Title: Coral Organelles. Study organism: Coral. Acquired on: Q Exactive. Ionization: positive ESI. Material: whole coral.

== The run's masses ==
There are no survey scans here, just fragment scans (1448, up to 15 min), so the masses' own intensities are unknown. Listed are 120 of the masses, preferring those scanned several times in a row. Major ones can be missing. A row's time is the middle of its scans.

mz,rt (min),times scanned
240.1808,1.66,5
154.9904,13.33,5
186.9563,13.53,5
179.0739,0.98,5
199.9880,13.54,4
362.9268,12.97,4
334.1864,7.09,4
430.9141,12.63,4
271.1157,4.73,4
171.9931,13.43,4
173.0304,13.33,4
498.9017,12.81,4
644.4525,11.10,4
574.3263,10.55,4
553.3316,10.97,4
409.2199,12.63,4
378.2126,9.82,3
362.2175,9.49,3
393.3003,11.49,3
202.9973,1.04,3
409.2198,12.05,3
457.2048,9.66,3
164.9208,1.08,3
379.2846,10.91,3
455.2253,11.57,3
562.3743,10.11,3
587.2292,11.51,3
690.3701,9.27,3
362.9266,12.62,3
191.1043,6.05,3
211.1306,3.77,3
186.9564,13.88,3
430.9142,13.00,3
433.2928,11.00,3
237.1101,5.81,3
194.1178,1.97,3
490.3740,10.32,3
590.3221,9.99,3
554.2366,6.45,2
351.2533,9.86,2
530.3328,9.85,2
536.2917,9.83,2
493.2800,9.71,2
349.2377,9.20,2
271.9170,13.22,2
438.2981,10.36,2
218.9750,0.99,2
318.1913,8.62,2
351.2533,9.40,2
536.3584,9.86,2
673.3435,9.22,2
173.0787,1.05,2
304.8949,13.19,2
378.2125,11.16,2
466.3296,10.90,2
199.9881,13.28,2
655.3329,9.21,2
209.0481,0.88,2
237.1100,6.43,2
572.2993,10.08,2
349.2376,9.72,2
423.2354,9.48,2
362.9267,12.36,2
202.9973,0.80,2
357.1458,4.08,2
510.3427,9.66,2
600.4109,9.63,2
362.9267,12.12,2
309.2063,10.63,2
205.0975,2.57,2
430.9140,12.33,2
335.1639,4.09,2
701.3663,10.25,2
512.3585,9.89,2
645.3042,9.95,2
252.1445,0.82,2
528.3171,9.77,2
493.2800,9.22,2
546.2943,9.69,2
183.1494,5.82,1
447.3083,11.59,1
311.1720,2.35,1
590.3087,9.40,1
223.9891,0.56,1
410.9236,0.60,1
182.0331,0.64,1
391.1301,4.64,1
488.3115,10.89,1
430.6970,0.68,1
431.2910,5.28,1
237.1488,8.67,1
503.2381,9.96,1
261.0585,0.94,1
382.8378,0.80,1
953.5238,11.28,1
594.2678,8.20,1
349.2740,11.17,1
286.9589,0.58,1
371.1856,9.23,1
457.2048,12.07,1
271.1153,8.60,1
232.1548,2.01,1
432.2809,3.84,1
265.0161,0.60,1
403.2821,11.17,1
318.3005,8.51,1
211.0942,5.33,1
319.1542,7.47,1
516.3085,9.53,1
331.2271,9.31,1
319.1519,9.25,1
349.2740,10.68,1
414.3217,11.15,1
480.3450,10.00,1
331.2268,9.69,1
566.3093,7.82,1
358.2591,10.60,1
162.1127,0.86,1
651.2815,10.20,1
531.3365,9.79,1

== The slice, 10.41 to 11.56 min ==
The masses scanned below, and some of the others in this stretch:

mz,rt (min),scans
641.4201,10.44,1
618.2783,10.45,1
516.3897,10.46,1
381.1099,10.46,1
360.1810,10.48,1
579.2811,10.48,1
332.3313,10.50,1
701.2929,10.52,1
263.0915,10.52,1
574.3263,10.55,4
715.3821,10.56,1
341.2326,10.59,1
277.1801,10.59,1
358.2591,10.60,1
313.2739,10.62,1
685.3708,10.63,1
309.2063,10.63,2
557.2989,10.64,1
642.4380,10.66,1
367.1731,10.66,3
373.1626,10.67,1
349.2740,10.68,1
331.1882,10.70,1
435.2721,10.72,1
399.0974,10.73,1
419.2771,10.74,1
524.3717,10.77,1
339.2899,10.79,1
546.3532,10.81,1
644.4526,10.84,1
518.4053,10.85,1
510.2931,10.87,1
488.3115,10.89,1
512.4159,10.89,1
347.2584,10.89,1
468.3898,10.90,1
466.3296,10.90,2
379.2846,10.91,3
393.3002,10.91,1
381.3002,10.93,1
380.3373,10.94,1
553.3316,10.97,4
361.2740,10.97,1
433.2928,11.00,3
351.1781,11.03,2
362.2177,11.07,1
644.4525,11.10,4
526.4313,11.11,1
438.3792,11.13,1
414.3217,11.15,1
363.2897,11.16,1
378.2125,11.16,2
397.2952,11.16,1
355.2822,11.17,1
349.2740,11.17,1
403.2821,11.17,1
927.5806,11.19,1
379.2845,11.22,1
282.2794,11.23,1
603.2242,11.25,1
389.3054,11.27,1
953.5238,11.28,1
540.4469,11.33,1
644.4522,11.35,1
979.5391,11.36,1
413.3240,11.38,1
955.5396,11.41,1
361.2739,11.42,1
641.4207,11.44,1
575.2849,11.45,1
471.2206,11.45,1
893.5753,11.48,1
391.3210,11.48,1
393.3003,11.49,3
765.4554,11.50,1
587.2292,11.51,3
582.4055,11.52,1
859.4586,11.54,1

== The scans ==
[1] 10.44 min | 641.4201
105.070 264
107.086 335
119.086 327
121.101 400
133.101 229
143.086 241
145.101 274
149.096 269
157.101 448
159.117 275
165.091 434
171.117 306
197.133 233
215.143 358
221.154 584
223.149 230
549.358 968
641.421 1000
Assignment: The ion is C42H57O5+. Confidence 0.95.
Candidates for C42H58O6 [M+H-H2O]+, with the chance of each: Fucoxanthin, CC(=O)OC1CC(C)(C)C(=C=CC(C)=CC=CC(C)=CC=CC=C(C)C=CC=C(C)C(=O)CC23OC2(C)CC(O)CC3(C)C)C(C)(O)C1 (23%) | something else (77%)
Peak assignments: 641.421 = precursor | 549.358 = C35H49O5+ | 223.149 = C17H19+ | 221.154 = C14H21O2+ | 215.143 = C15H19O+ | 197.133 = C15H17+ | 171.117 = C13H15+ | 165.091 = C10H13O2+ | 159.117 = C12H15+ | 157.101 = C12H13+ | 149.096 = C10H13O+ | 145.101 = C11H13+ | 143.086 = C11H11+ | 133.101 = C10H13+ | 121.101 = C9H13+ | 119.086 = C9H11+ | 107.086 = C8H11+ | 105.070 = C8H9+

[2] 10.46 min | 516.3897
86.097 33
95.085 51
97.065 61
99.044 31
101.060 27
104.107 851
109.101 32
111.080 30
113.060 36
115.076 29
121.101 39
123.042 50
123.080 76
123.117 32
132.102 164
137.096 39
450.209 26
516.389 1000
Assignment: [M+H]+ of C28H53NO7; a weak lead is LDGCC 18:1, CCCCCCCCC=CCCCCCCCC(=O)OCC(O)COC(OCC[N+](C)(C)C)C(=O)[O-] or something close to it. Confidence 0.60.
Peak assignments: 516.389 = precursor | 137.096 = C9H13O+ | 132.102 = C6H14NO2+ | 123.080 = C8H11O+ | 121.101 = C9H13+ | 113.060 = C6H9O2+ | 104.107 = C5H14NO+ | 97.065 = C6H9O+ | 95.085 = C7H11+

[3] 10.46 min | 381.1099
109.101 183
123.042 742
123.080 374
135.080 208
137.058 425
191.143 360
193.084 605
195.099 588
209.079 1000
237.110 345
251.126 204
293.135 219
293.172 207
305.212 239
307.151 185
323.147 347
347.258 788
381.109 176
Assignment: Best ion formula, uncertain: C20H22KO5+. This ion alone may not settle the call.

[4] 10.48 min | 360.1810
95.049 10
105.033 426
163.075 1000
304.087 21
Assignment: The ion is C20H26NO5+. Confidence 0.99.
Peak assignments: 163.075 = C10H11O2+ | 105.033 = C7H5O+

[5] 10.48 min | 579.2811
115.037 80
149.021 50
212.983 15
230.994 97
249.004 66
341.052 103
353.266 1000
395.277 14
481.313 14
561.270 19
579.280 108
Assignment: Likely the lipid SQMG 16:0 (C25H48O11S, [M+Na]+). Confidence 0.74.
Peak assignments: 579.280 = precursor | 353.266 = C19H38NaO4+ | 341.052 = C9H18NaO10S+ | 115.037 = C3H8NaO3+

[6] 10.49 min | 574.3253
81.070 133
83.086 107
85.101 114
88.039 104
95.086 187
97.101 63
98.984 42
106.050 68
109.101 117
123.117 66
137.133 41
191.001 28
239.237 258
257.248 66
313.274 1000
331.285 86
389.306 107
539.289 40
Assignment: Comes out with scan 5, and together they fit one molecule, C25H48O11S, as [M+Na]+ there and [M+NH4]+ here. A weak lead: SQMG 16:0, C25H48O11S, [M+NH4]+. Confidence 0.58.
Peak assignments: 539.289 = C25H47O10S+ | 331.285 = C19H39O4+ | 313.274 = C19H37O3+ | 257.248 = C16H33O2+ | 239.237 = C16H31O+ | 137.133 = C10H17+ | 123.117 = C9H15+ | 109.101 = C8H13+ | 97.101 = C7H13+ | 95.086 = C7H11+ | 85.101 = C6H13+ | 83.086 = C6H11+ | 81.070 = C6H9+

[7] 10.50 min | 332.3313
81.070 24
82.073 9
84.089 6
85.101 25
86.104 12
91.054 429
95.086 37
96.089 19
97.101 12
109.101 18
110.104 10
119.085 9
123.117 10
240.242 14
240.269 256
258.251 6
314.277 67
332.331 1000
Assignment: [M]+ of C23H42N: Benzyl-dimethyl-tetradecylammonium, CCCCCCCCCCCCCC[N+](C)(C)Cc1ccccc1, or an isomer much like it. Confidence 0.91.
Peak assignments: 332.331 = precursor | 240.269 = C16H34N+ | 109.101 = C8H13+ | 95.086 = C7H11+ | 91.054 = C7H7+ | 85.101 = C6H13+ | 81.070 = C6H9+

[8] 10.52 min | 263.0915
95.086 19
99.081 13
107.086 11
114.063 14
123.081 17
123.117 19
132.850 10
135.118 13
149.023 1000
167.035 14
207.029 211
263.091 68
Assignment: The ion is C14H15O5+. Confidence 0.99.
Peak assignments: 263.091 = precursor | 207.029 = C10H7O5+ | 149.023 = C8H5O3+

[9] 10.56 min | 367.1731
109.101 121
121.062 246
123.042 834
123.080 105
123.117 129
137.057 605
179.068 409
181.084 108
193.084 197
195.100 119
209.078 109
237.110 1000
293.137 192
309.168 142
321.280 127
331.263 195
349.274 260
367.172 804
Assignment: Likely formula C17H28O7 ([M+Na]+, ion C17H28NaO7+). Confidence 0.81.
Peak assignments: 367.172 = precursor | 309.168 = C15H26NaO5+ | 293.137 = C14H22NaO5+ | 237.110 = C11H18NaO4+ | 209.078 = C9H14NaO4+ | 195.100 = C9H16NaO3+ | 193.084 = C9H14NaO3+ | 181.084 = C8H14NaO3+ | 179.068 = C8H12NaO3+ | 137.057 = C6H10NaO2+ | 123.117 = C9H15+ | 123.080 = C8H11O+ | 121.062 = C6H10NaO+ | 109.101 = C8H13+

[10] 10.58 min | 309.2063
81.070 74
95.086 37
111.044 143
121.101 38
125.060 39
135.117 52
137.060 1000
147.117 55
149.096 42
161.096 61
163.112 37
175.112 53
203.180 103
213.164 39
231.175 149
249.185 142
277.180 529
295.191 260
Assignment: The ion is C18H29O4+. Confidence 0.98.
Peak assignments: 295.191 = C17H27O4+ | 277.180 = C17H25O3+ | 249.185 = C16H25O2+ | 231.175 = C16H23O+ | 203.180 = C15H23+ | 175.112 = C12H15O+ | 161.096 = C11H13O+ | 149.096 = C10H13O+ | 147.117 = C11H15+ | 137.060 = C8H9O2+ | 135.117 = C10H15+ | 111.044 = C6H7O2+ | 81.070 = C6H9+

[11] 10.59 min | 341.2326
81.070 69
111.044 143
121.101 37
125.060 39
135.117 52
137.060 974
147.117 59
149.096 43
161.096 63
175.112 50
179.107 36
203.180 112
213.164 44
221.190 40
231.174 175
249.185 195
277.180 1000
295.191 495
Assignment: The ion is C19H33O5+. Confidence 0.98.
Peak assignments: 295.191 = C17H27O4+ | 277.180 = C17H25O3+ | 249.185 = C16H25O2+ | 231.174 = C16H23O+ | 221.190 = C15H25O+ | 213.164 = C16H21+ | 203.180 = C15H23+ | 175.112 = C12H15O+ | 161.096 = C11H13O+ | 149.096 = C10H13O+ | 147.117 = C11H15+ | 137.060 = C8H9O2+ | 135.117 = C10H15+ | 111.044 = C6H7O2+ | 81.070 = C6H9+

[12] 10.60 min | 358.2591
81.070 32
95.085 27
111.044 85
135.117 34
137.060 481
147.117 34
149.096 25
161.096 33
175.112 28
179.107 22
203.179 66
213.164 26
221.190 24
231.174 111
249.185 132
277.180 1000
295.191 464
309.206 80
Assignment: [M+NH4]+ of C19H32O5; a weak lead is COC(=O)CCCCCCCCCCC1(OC)OC(=O)C(C)=C1C or something close to it. Confidence 0.60.
Peak assignments: 309.206 = C18H29O4+ | 295.191 = C17H27O4+ | 277.180 = C17H25O3+ | 249.185 = C16H25O2+ | 231.174 = C16H23O+ | 137.060 = C8H9O2+ | 111.044 = C6H7O2+

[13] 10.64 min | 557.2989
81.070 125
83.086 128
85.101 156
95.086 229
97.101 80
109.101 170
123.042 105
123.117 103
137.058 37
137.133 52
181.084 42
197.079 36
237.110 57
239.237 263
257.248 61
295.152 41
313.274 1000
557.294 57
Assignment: Likely formula C25H48O11S ([M+H]+, ion C25H49O11S+). Confidence 0.93.
Peak assignments: 557.294 = precursor | 313.274 = C19H37O3+ | 295.152 = C20H23S+ | 257.248 = C16H33O2+ | 239.237 = C16H31O+ | 137.133 = C10H17+ | 123.117 = C9H15+ | 109.101 = C8H13+ | 97.101 = C7H13+ | 95.086 = C7H11+ | 85.101 = C6H13+ | 83.086 = C6H11+ | 81.070 = C6H9+

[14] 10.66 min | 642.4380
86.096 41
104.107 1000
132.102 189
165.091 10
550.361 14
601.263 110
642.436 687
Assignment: Best ion formula, uncertain: C38H60NO7+. Confidence 0.70.
Candidates for C38H59NO7 [M+H]+, with the chance of each: CCC=CCC=CCC=CCC=CCC=CCC=CCC=CCC=CCCC(=O)OCC(O)COC(OCC[N+](C)(C)C)C(=O)[O-] (in silico) (14%) | something else (86%)
Peak assignments: 642.436 = precursor | 132.102 = C6H14NO2+ | 104.107 = C5H14NO+ | 86.096 = C5H12N+

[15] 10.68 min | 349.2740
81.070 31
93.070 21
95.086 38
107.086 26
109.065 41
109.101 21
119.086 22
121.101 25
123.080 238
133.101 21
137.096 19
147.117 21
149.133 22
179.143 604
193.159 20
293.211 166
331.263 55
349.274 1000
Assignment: The ion is C22H37O3+. Confidence 1.00.
Peak assignments: 349.274 = precursor | 331.263 = C22H35O2+ | 293.211 = C18H29O3+ | 179.143 = C12H19O+ | 123.080 = C8H11O+ | 121.101 = C9H13+ | 109.065 = C7H9O+ | 107.086 = C8H11+ | 95.086 = C7H11+ | 81.070 = C6H9+

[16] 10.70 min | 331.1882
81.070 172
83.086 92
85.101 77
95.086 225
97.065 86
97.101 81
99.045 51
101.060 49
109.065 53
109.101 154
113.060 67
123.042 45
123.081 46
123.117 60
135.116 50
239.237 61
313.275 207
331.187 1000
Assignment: Likely formula C18H28O4 ([M+Na]+, ion C18H28NaO4+). This ion alone may not settle the call. Confidence 0.74.
Peak assignments: 331.187 = precursor | 123.117 = C9H15+ | 123.081 = C8H11O+ | 113.060 = C6H9O2+ | 109.101 = C8H13+ | 109.065 = C7H9O+ | 101.060 = C5H9O2+ | 99.045 = C5H7O2+ | 97.101 = C7H13+ | 97.065 = C6H9O+ | 95.086 = C7H11+ | 85.101 = C6H13+ | 83.086 = C6H11+ | 81.070 = C6H9+

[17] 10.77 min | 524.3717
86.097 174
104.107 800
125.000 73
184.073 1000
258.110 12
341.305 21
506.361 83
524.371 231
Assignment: Fragments are those of a lysophosphatidylcholine. Mass fits LPC 18:0, C26H54NO7P, as [M+H]+.
Peak assignments: 524.371 = precursor | 506.361 = C26H53NO6P+ | 184.073 = C5H15NO4P+ | 125.000 = C2H6O4P+ | 104.107 = C5H14NO+ | 86.097 = C5H12N+

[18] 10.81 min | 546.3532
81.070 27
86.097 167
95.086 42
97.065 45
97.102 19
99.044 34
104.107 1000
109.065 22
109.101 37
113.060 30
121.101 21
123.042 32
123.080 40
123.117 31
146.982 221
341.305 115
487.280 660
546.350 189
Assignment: Appears at about the same time as scan 17, and the two masses fit one molecule, C26H54NO7P, as [M+H]+ there and [M+Na]+ here. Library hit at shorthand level: LPC 18:0 | C26H54NO7P | [M+Na]+. Branching and the place of the chain on the backbone are not determined.
Peak assignments: 546.350 = precursor | 487.280 = C23H45NaO7P+ | 341.305 = C21H41O3+ | 146.982 = C2H5NaO4P+ | 109.101 = C8H13+ | 104.107 = C5H14NO+ | 95.086 = C7H11+ | 86.097 = C5H12N+ | 81.070 = C6H9+

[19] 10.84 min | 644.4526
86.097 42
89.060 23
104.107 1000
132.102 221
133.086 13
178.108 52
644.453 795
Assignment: Tentative formulas, best first: C38H62NO7+, score 0.88. Under C38H62NO7+: assigned product ions: 178.108 C7H16NO4+, 132.102 C6H14NO2+, 104.107 C5H14NO+, 86.097 C5H12N+. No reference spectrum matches.

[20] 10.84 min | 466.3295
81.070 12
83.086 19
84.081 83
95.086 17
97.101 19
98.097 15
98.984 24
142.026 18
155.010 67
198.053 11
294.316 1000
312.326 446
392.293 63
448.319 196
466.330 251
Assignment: Likely formula C23H48NO6P ([M+H]+, ion C23H49NO6P+). Confidence 0.97. Class: Glycerophospholipids.
Peak assignments: 466.330 = precursor | 448.319 = C23H47NO5P+ | 392.293 = C20H43NO4P+ | 312.326 = C20H42NO+ | 294.316 = C20H40N+ | 155.010 = C3H8O5P+ | 84.081 = C5H10N+

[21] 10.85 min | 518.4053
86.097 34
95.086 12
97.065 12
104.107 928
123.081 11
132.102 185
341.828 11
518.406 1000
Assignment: The ion is C28H56NO7+. Confidence 0.98.
Peak assignments: 518.406 = precursor | 132.102 = C6H14NO2+ | 104.107 = C5H14NO+

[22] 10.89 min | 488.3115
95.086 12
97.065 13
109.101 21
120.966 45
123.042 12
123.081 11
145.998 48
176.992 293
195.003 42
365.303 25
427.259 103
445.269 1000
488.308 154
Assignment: Comes out with scan 20, and together they fit one molecule, C23H48NO6P, as [M+H]+ there and [M+Na]+ here. Likely the lipid LPE O-18:1 (C23H48NO6P, [M+Na]+). Confidence 0.72.
Peak assignments: 488.308 = precursor | 445.269 = C21H43NaO6P+ | 427.259 = C21H41NaO5P+ | 195.003 = C3H9NaO6P+ | 176.992 = C3H7NaO5P+ | 145.998 = C2H6NNaO3P+

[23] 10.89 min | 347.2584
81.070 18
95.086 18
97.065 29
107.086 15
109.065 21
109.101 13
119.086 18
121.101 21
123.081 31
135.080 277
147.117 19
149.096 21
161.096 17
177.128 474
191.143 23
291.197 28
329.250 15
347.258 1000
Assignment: The ion is C22H35O3+. Confidence 0.99.
Peak assignments: 347.258 = precursor | 291.197 = C18H27O3+ | 191.143 = C13H19O+ | 177.128 = C12H17O+ | 149.096 = C10H13O+ | 147.117 = C11H15+ | 135.080 = C9H11O+ | 123.081 = C8H11O+ | 121.101 = C9H13+ | 109.065 = C7H9O+ | 97.065 = C6H9O+

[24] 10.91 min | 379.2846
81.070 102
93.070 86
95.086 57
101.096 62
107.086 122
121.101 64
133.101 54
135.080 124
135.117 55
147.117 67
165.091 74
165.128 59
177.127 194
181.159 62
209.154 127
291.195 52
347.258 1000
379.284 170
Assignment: The ion is C23H39O4+. Confidence 0.99.
Peak assignments: 379.284 = precursor | 347.258 = C22H35O3+ | 291.195 = C18H27O3+ | 209.154 = C13H21O2+ | 181.159 = C12H21O+ | 177.127 = C12H17O+ | 165.128 = C11H17O+ | 165.091 = C10H13O2+ | 147.117 = C11H15+ | 135.117 = C10H15+ | 135.080 = C9H11O+ | 133.101 = C10H13+ | 121.101 = C9H13+ | 107.086 = C8H11+ | 101.096 = C6H13O+ | 95.086 = C7H11+ | 93.070 = C7H9+ | 81.070 = C6H9+

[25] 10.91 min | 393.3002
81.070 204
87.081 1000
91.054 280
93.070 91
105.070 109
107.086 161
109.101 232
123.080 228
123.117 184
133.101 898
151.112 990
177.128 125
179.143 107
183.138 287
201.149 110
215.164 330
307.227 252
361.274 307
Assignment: The ion is C24H41O4+. Confidence 0.94.
Peak assignments: 361.274 = C23H37O3+ | 307.227 = C19H31O3+ | 215.164 = C12H23O3+ | 201.149 = C11H21O3+ | 183.138 = C11H19O2+ | 179.143 = C12H19O+ | 177.128 = C12H17O+ | 151.112 = C10H15O+ | 133.101 = C10H13+ | 123.117 = C9H15+ | 123.080 = C8H11O+ | 109.101 = C8H13+ | 107.086 = C8H11+ | 105.070 = C8H9+ | 93.070 = C7H9+ | 91.054 = C7H7+ | 87.081 = C5H11O+ | 81.070 = C6H9+

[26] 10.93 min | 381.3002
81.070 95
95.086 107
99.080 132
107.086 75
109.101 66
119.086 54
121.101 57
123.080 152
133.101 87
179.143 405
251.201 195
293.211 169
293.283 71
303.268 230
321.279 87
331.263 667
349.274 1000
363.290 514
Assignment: The ion is C23H41O4+. Confidence 0.99.
Peak assignments: 363.290 = C23H39O3+ | 349.274 = C22H37O3+ | 331.263 = C22H35O2+ | 321.279 = C21H37O2+ | 303.268 = C21H35O+ | 293.283 = C20H37O+ | 293.211 = C18H29O3+ | 251.201 = C16H27O2+ | 179.143 = C12H19O+ | 133.101 = C10H13+ | 123.080 = C8H11O+ | 121.101 = C9H13+ | 119.086 = C9H11+ | 109.101 = C8H13+ | 107.086 = C8H11+ | 99.080 = C6H11O+ | 95.086 = C7H11+ | 81.070 = C6H9+

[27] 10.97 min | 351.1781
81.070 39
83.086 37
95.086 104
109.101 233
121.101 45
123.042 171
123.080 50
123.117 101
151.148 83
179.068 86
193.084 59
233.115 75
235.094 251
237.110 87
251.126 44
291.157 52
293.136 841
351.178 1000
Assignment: Likely formula C17H28O6 ([M+Na]+, ion C17H28NaO6+). Confidence 0.90.
Peak assignments: 351.178 = precursor | 293.136 = C14H22NaO5+ | 291.157 = C15H24NaO4+ | 251.126 = C12H20NaO4+ | 237.110 = C11H18NaO4+ | 235.094 = C11H16NaO4+ | 233.115 = C12H18NaO3+ | 193.084 = C9H14NaO3+ | 179.068 = C8H12NaO3+ | 151.148 = C11H19+ | 123.117 = C9H15+ | 123.080 = C8H11O+ | 121.101 = C9H13+ | 109.101 = C8H13+ | 95.086 = C7H11+ | 83.086 = C6H11+ | 81.070 = C6H9+

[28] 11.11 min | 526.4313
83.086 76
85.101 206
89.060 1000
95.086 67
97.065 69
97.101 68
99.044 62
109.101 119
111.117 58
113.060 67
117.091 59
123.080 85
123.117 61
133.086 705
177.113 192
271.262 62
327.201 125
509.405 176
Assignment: Likely formula C27H56O8 ([M+NH4]+, ion C27H60NO8+). Confidence 0.92. Class: Organooxygen compounds.
Candidates for C27H56O8 [M+NH4]+, with the chance of each: CCCCCCCCCCCCCOCCOCCOCCOCCOCCOCCOCCO (19%) | CCCCCCCCCCCC(C)OCCOCCOCCOCCOCCOCCOCCO (in silico) (10%) | something else (71%)
Peak assignments: 509.405 = C27H57O8+ | 327.201 = C14H31O8+ | 123.117 = C9H15+ | 123.080 = C8H11O+ | 117.091 = C6H13O2+ | 113.060 = C6H9O2+ | 111.117 = C8H15+ | 109.101 = C8H13+ | 99.044 = C5H7O2+ | 97.101 = C7H13+ | 97.065 = C6H9O+ | 95.086 = C7H11+ | 85.101 = C6H13+ | 83.086 = C6H11+

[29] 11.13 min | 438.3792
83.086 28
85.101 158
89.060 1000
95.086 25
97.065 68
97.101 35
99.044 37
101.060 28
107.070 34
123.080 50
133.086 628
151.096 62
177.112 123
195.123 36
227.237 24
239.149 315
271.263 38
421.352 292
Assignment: Likely formula C23H48O6 ([M+NH4]+, ion C23H52NO6+). Confidence 0.98. Class: Organooxygen compounds.
Peak assignments: 421.352 = C23H49O6+ | 239.149 = C10H23O6+ | 151.096 = C6H15O4+ | 123.080 = C8H11O+ | 97.065 = C6H9O+ | 85.101 = C6H13+

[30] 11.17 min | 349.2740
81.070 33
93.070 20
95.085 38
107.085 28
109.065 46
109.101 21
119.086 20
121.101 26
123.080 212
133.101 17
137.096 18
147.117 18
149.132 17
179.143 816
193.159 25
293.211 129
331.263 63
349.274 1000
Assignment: The ion is C22H37O3+. Confidence 1.00.
Peak assignments: 349.274 = precursor | 331.263 = C22H35O2+ | 293.211 = C18H29O3+ | 179.143 = C12H19O+ | 123.080 = C8H11O+ | 109.065 = C7H9O+ | 95.085 = C7H11+ | 81.070 = C6H9+

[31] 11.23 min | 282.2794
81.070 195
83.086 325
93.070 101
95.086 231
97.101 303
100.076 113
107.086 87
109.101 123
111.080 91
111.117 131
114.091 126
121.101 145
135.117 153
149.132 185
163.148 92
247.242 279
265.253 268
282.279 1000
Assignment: FA 18:1 amide, C18H35NO, [M+H]+ (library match).
Peak assignments: 282.279 = precursor | 265.253 = C18H33O+ | 247.242 = C18H31+ | 149.132 = C11H17+ | 135.117 = C10H15+ | 121.101 = C9H13+ | 114.091 = C6H12NO+ | 111.117 = C8H15+ | 111.080 = C7H11O+ | 109.101 = C8H13+ | 107.086 = C8H11+ | 100.076 = C5H10NO+ | 97.101 = C7H13+ | 95.086 = C7H11+ | 93.070 = C7H9+ | 83.086 = C6H11+ | 81.070 = C6H9+

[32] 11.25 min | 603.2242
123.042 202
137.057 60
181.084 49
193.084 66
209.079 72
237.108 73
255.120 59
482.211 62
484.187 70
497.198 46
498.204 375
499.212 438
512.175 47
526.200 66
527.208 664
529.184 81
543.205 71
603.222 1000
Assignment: No confident formula. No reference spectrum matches.

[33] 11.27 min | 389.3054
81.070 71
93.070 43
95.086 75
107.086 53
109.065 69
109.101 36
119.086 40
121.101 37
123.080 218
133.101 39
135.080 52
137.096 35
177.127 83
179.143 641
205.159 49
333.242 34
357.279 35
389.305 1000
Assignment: The ion is C25H41O3+. Confidence 0.94.
Peak assignments: 389.305 = precursor | 357.279 = C24H37O2+ | 333.242 = C21H33O3+ | 205.159 = C14H21O+ | 179.143 = C12H19O+ | 177.127 = C12H17O+ | 137.096 = C9H13O+ | 135.080 = C9H11O+ | 133.101 = C10H13+ | 123.080 = C8H11O+ | 121.101 = C9H13+ | 119.086 = C9H11+ | 109.101 = C8H13+ | 109.065 = C7H9O+ | 107.086 = C8H11+ | 95.086 = C7H11+ | 93.070 = C7H9+ | 81.070 = C6H9+

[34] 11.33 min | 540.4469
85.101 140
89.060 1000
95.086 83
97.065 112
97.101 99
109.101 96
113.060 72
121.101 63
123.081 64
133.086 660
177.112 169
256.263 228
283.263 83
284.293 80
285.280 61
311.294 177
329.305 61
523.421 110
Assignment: The ion is C28H62NO8+. Confidence 0.97.
Peak assignments: 523.421 = C28H59O8+ | 285.280 = C18H37O2+ | 283.263 = C18H35O2+ | 256.263 = C16H34NO+ | 123.081 = C8H11O+ | 121.101 = C9H13+ | 113.060 = C6H9O2+ | 109.101 = C8H13+ | 97.101 = C7H13+ | 97.065 = C6H9O+ | 95.086 = C7H11+ | 85.101 = C6H13+

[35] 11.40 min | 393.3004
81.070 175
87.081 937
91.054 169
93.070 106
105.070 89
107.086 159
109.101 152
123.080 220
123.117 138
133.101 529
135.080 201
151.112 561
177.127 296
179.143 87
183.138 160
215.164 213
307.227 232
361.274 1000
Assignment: The ion is C24H41O4+. Confidence 0.94.
Peak assignments: 361.274 = C23H37O3+ | 307.227 = C19H31O3+ | 215.164 = C12H23O3+ | 183.138 = C11H19O2+ | 179.143 = C12H19O+ | 177.127 = C12H17O+ | 151.112 = C10H15O+ | 135.080 = C9H11O+ | 133.101 = C10H13+ | 123.117 = C9H15+ | 123.080 = C8H11O+ | 109.101 = C8H13+ | 107.086 = C8H11+ | 105.070 = C8H9+ | 93.070 = C7H9+ | 91.054 = C7H7+ | 87.081 = C5H11O+ | 81.070 = C6H9+

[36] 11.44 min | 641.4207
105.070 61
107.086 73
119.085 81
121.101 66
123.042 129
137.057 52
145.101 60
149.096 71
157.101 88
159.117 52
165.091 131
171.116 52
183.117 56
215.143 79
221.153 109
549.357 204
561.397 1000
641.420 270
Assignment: Best ion formula, uncertain: C42H57O5+. The call may need more than this one scan.

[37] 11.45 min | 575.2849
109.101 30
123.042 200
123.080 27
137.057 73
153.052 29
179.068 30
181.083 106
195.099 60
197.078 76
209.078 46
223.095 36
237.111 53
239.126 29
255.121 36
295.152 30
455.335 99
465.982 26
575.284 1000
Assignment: Small ions: 123.080 C8H11O+, 109.101 C8H13+. No confident formula. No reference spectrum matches.

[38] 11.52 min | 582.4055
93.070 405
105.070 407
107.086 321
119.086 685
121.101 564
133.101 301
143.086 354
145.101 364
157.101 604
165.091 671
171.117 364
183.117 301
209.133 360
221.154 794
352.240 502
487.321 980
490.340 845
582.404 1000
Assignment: Small ions: 171.117 C13H15+, 165.091 C10H13O2+, 157.101 C12H13+, 145.101 C11H13+, 143.086 C11H11+, 133.101 C10H13+, 121.101 C9H13+, 119.086 C9H11+, 107.086 C8H11+, 105.070 C8H9+, 93.070 C7H9+. No confident formula. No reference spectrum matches.

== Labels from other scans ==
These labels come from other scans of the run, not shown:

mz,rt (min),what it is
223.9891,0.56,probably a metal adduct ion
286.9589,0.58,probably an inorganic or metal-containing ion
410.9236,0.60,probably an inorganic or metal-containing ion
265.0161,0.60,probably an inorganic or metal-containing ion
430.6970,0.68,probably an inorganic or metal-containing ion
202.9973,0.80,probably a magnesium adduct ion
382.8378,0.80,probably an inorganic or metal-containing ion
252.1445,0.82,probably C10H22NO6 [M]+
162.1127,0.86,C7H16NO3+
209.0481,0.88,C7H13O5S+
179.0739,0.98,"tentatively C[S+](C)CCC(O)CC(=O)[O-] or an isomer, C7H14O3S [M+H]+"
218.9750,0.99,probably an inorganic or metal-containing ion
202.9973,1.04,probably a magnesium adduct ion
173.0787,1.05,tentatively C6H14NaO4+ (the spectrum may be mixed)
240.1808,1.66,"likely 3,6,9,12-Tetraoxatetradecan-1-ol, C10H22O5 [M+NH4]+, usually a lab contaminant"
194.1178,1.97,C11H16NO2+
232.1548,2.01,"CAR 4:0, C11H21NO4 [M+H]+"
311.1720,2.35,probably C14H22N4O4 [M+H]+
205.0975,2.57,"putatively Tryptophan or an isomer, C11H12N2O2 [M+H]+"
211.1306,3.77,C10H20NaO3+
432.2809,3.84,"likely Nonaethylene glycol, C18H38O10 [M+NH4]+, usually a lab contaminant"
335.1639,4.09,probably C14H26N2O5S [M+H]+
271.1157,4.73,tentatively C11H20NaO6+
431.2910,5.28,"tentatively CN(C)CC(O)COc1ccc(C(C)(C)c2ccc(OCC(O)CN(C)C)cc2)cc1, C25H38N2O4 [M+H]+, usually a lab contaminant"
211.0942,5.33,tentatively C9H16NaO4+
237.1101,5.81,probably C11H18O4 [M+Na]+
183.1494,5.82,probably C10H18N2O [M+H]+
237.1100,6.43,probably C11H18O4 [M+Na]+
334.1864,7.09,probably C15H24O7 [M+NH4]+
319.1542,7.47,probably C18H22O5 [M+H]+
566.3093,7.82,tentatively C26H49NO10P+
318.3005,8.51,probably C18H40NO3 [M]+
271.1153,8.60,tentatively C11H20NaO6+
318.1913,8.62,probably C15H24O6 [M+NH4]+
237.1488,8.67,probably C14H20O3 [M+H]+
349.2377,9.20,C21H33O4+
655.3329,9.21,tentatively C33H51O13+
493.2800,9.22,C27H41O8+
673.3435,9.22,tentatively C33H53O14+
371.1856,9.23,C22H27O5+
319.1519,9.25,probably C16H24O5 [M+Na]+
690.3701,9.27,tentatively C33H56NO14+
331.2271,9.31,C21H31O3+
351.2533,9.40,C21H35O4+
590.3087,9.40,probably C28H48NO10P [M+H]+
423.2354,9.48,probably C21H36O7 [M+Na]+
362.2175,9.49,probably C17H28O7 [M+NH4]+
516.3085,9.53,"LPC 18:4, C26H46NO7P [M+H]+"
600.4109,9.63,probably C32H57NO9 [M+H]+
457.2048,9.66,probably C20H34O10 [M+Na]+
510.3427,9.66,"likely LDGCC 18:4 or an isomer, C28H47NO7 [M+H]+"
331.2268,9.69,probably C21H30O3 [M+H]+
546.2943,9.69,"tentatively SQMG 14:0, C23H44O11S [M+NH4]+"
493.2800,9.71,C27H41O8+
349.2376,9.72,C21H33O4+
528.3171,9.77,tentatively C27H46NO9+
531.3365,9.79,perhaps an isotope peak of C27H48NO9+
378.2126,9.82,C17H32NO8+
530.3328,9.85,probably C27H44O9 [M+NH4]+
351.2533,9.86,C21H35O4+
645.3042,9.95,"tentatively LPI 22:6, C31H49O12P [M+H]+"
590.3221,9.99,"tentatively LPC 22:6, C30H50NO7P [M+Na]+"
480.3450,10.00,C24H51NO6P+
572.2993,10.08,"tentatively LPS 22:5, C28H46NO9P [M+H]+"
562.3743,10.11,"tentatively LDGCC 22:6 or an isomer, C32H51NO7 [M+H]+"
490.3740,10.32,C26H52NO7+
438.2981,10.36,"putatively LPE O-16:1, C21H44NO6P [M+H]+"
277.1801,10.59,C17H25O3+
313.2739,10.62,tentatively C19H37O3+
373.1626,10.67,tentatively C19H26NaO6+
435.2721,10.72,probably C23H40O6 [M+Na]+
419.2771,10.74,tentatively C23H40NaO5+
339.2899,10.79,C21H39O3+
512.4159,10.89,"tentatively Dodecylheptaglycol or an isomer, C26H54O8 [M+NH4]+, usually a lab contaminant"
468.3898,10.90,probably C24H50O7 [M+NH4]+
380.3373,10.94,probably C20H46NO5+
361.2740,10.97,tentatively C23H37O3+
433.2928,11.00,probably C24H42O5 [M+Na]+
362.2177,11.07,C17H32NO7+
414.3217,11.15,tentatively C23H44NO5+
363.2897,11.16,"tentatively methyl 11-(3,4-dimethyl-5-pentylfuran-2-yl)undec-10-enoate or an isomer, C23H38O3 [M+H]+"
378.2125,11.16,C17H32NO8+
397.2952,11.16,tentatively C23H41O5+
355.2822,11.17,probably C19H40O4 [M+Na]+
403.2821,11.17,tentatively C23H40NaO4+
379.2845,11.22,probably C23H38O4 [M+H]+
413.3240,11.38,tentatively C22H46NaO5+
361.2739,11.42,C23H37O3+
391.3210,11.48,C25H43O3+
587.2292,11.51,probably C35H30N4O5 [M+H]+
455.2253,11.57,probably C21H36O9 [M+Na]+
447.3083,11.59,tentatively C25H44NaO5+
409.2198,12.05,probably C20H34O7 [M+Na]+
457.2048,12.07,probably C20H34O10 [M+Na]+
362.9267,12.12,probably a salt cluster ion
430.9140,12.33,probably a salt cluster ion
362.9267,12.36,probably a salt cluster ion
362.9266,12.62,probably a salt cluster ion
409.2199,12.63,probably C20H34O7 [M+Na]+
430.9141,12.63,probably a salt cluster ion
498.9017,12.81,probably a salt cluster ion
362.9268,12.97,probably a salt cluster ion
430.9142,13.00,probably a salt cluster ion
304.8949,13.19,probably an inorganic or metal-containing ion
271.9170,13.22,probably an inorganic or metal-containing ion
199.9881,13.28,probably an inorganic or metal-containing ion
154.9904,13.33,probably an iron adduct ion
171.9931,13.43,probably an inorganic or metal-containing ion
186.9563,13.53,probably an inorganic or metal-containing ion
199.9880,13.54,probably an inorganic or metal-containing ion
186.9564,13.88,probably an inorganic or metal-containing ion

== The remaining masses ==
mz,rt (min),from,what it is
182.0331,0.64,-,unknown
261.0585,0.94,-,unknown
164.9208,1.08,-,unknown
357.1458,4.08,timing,probably [M+Na]+ of the molecule that gives 335.1639 (C14H26N2O5S)
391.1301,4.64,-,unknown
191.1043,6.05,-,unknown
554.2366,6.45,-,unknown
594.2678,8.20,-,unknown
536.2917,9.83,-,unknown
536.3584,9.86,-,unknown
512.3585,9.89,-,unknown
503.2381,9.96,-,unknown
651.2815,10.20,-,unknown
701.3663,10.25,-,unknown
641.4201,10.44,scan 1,C42H57O5+
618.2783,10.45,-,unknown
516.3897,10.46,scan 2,"tentatively LDGCC 18:1 or an isomer, C28H53NO7 [M+H]+"
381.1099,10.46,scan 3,tentatively C20H22KO5+
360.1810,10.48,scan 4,C20H26NO5+
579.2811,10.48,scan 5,"likely SQMG 16:0, C25H48O11S [M+Na]+"
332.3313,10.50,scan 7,"Benzyl-dimethyl-tetradecylammonium or an isomer, C23H42N [M]+, usually a lab contaminant"
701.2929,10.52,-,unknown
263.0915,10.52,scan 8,C14H15O5+
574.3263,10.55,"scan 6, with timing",probably [M+NH4]+ of the molecule that gives 579.2811 (likely SQMG 16:0)
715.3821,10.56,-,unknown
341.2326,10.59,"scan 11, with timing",probably [M+H]+ of the molecule that gives 358.2591 (tentatively COC(=O)CCCCCCCCCCC1(OC)OC(=O)C(C)=C1C or an isomer)
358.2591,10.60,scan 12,"tentatively COC(=O)CCCCCCCCCCC1(OC)OC(=O)C(C)=C1C or an isomer, C19H32O5 [M+NH4]+"
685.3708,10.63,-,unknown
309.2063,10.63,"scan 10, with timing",probably [M+H]+ of the molecule that gives 331.1882 (C18H28O4)
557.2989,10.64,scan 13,probably C25H48O11S [M+H]+
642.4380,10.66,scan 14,tentatively C38H60NO7+
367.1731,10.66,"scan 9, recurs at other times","probably C17H28O7 [M+Na]+ (perhaps background, or a peak's tail)"
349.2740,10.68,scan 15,C22H37O3+
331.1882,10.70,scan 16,probably C18H28O4 [M+Na]+
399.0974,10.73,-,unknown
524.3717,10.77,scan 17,"LPC 18:0, C26H54NO7P [M+H]+"
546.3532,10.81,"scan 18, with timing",probably [M+Na]+ of the molecule that gives 524.3717 (LPC 18:0)
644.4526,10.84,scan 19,unknown
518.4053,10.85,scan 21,C28H56NO7+
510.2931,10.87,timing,probably [M+2Na-H]+ of the molecule that gives 488.3115 (likely LPE O-18:1)
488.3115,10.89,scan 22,"likely LPE O-18:1, C23H48NO6P [M+Na]+"
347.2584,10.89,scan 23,C22H35O3+
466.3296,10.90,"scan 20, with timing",probably [M+H]+ of the molecule that gives 488.3115 (likely LPE O-18:1)
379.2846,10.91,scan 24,C23H39O4+
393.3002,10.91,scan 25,C24H41O4+
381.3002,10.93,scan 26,C23H41O4+
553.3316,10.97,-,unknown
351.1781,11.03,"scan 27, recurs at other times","probably C17H28O6 [M+Na]+ (perhaps background, or a peak's tail)"
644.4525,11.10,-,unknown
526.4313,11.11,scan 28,probably C27H56O8 [M+NH4]+
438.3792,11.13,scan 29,probably C23H48O6 [M+NH4]+
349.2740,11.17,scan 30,C22H37O3+
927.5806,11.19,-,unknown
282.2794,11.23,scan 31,"putatively FA 18:1 amide, C18H35NO [M+H]+, usually a lab contaminant"
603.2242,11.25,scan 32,unknown
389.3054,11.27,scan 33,C25H41O3+
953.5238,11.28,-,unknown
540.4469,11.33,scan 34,C28H62NO8+
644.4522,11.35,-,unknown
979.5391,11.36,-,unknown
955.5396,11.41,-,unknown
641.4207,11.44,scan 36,tentatively C42H57O5+
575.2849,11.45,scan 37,unknown
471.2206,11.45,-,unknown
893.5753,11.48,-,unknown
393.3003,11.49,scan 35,C24H41O4+
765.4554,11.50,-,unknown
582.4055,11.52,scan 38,unknown
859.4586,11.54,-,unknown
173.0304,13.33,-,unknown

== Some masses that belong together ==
- At 4.09 min, 2 masses probably come from one molecule, C14H26N2O5S: 335.1639 [M+H]+ and 357.1458 [M+Na]+.
- At 10.48 min, 2 masses probably come from one molecule, likely SQMG 16:0 (C25H48O11S): 579.2811 [M+Na]+ and 574.3263 [M+NH4]+.
- At 10.60 min, 2 masses probably come from one molecule, tentatively COC(=O)CCCCCCCCCCC1(OC)OC(=O)C(C)=C1C or an isomer (C19H32O5): 358.2591 [M+NH4]+ and 341.2326 [M+H]+.
- At 10.70 min, 2 masses probably come from one molecule, C18H28O4: 331.1882 [M+Na]+ and 309.2063 [M+H]+.
- At 10.77 min, 2 masses probably come from one molecule, LPC 18:0 (C26H54NO7P): 524.3717 [M+H]+ and 546.3532 [M+Na]+.
- At 10.89 min, 3 masses probably come from one molecule, likely LPE O-18:1 (C23H48NO6P): 488.3115 [M+Na]+, 466.3296 [M+H]+ and 510.2931 [M+2Na-H]+.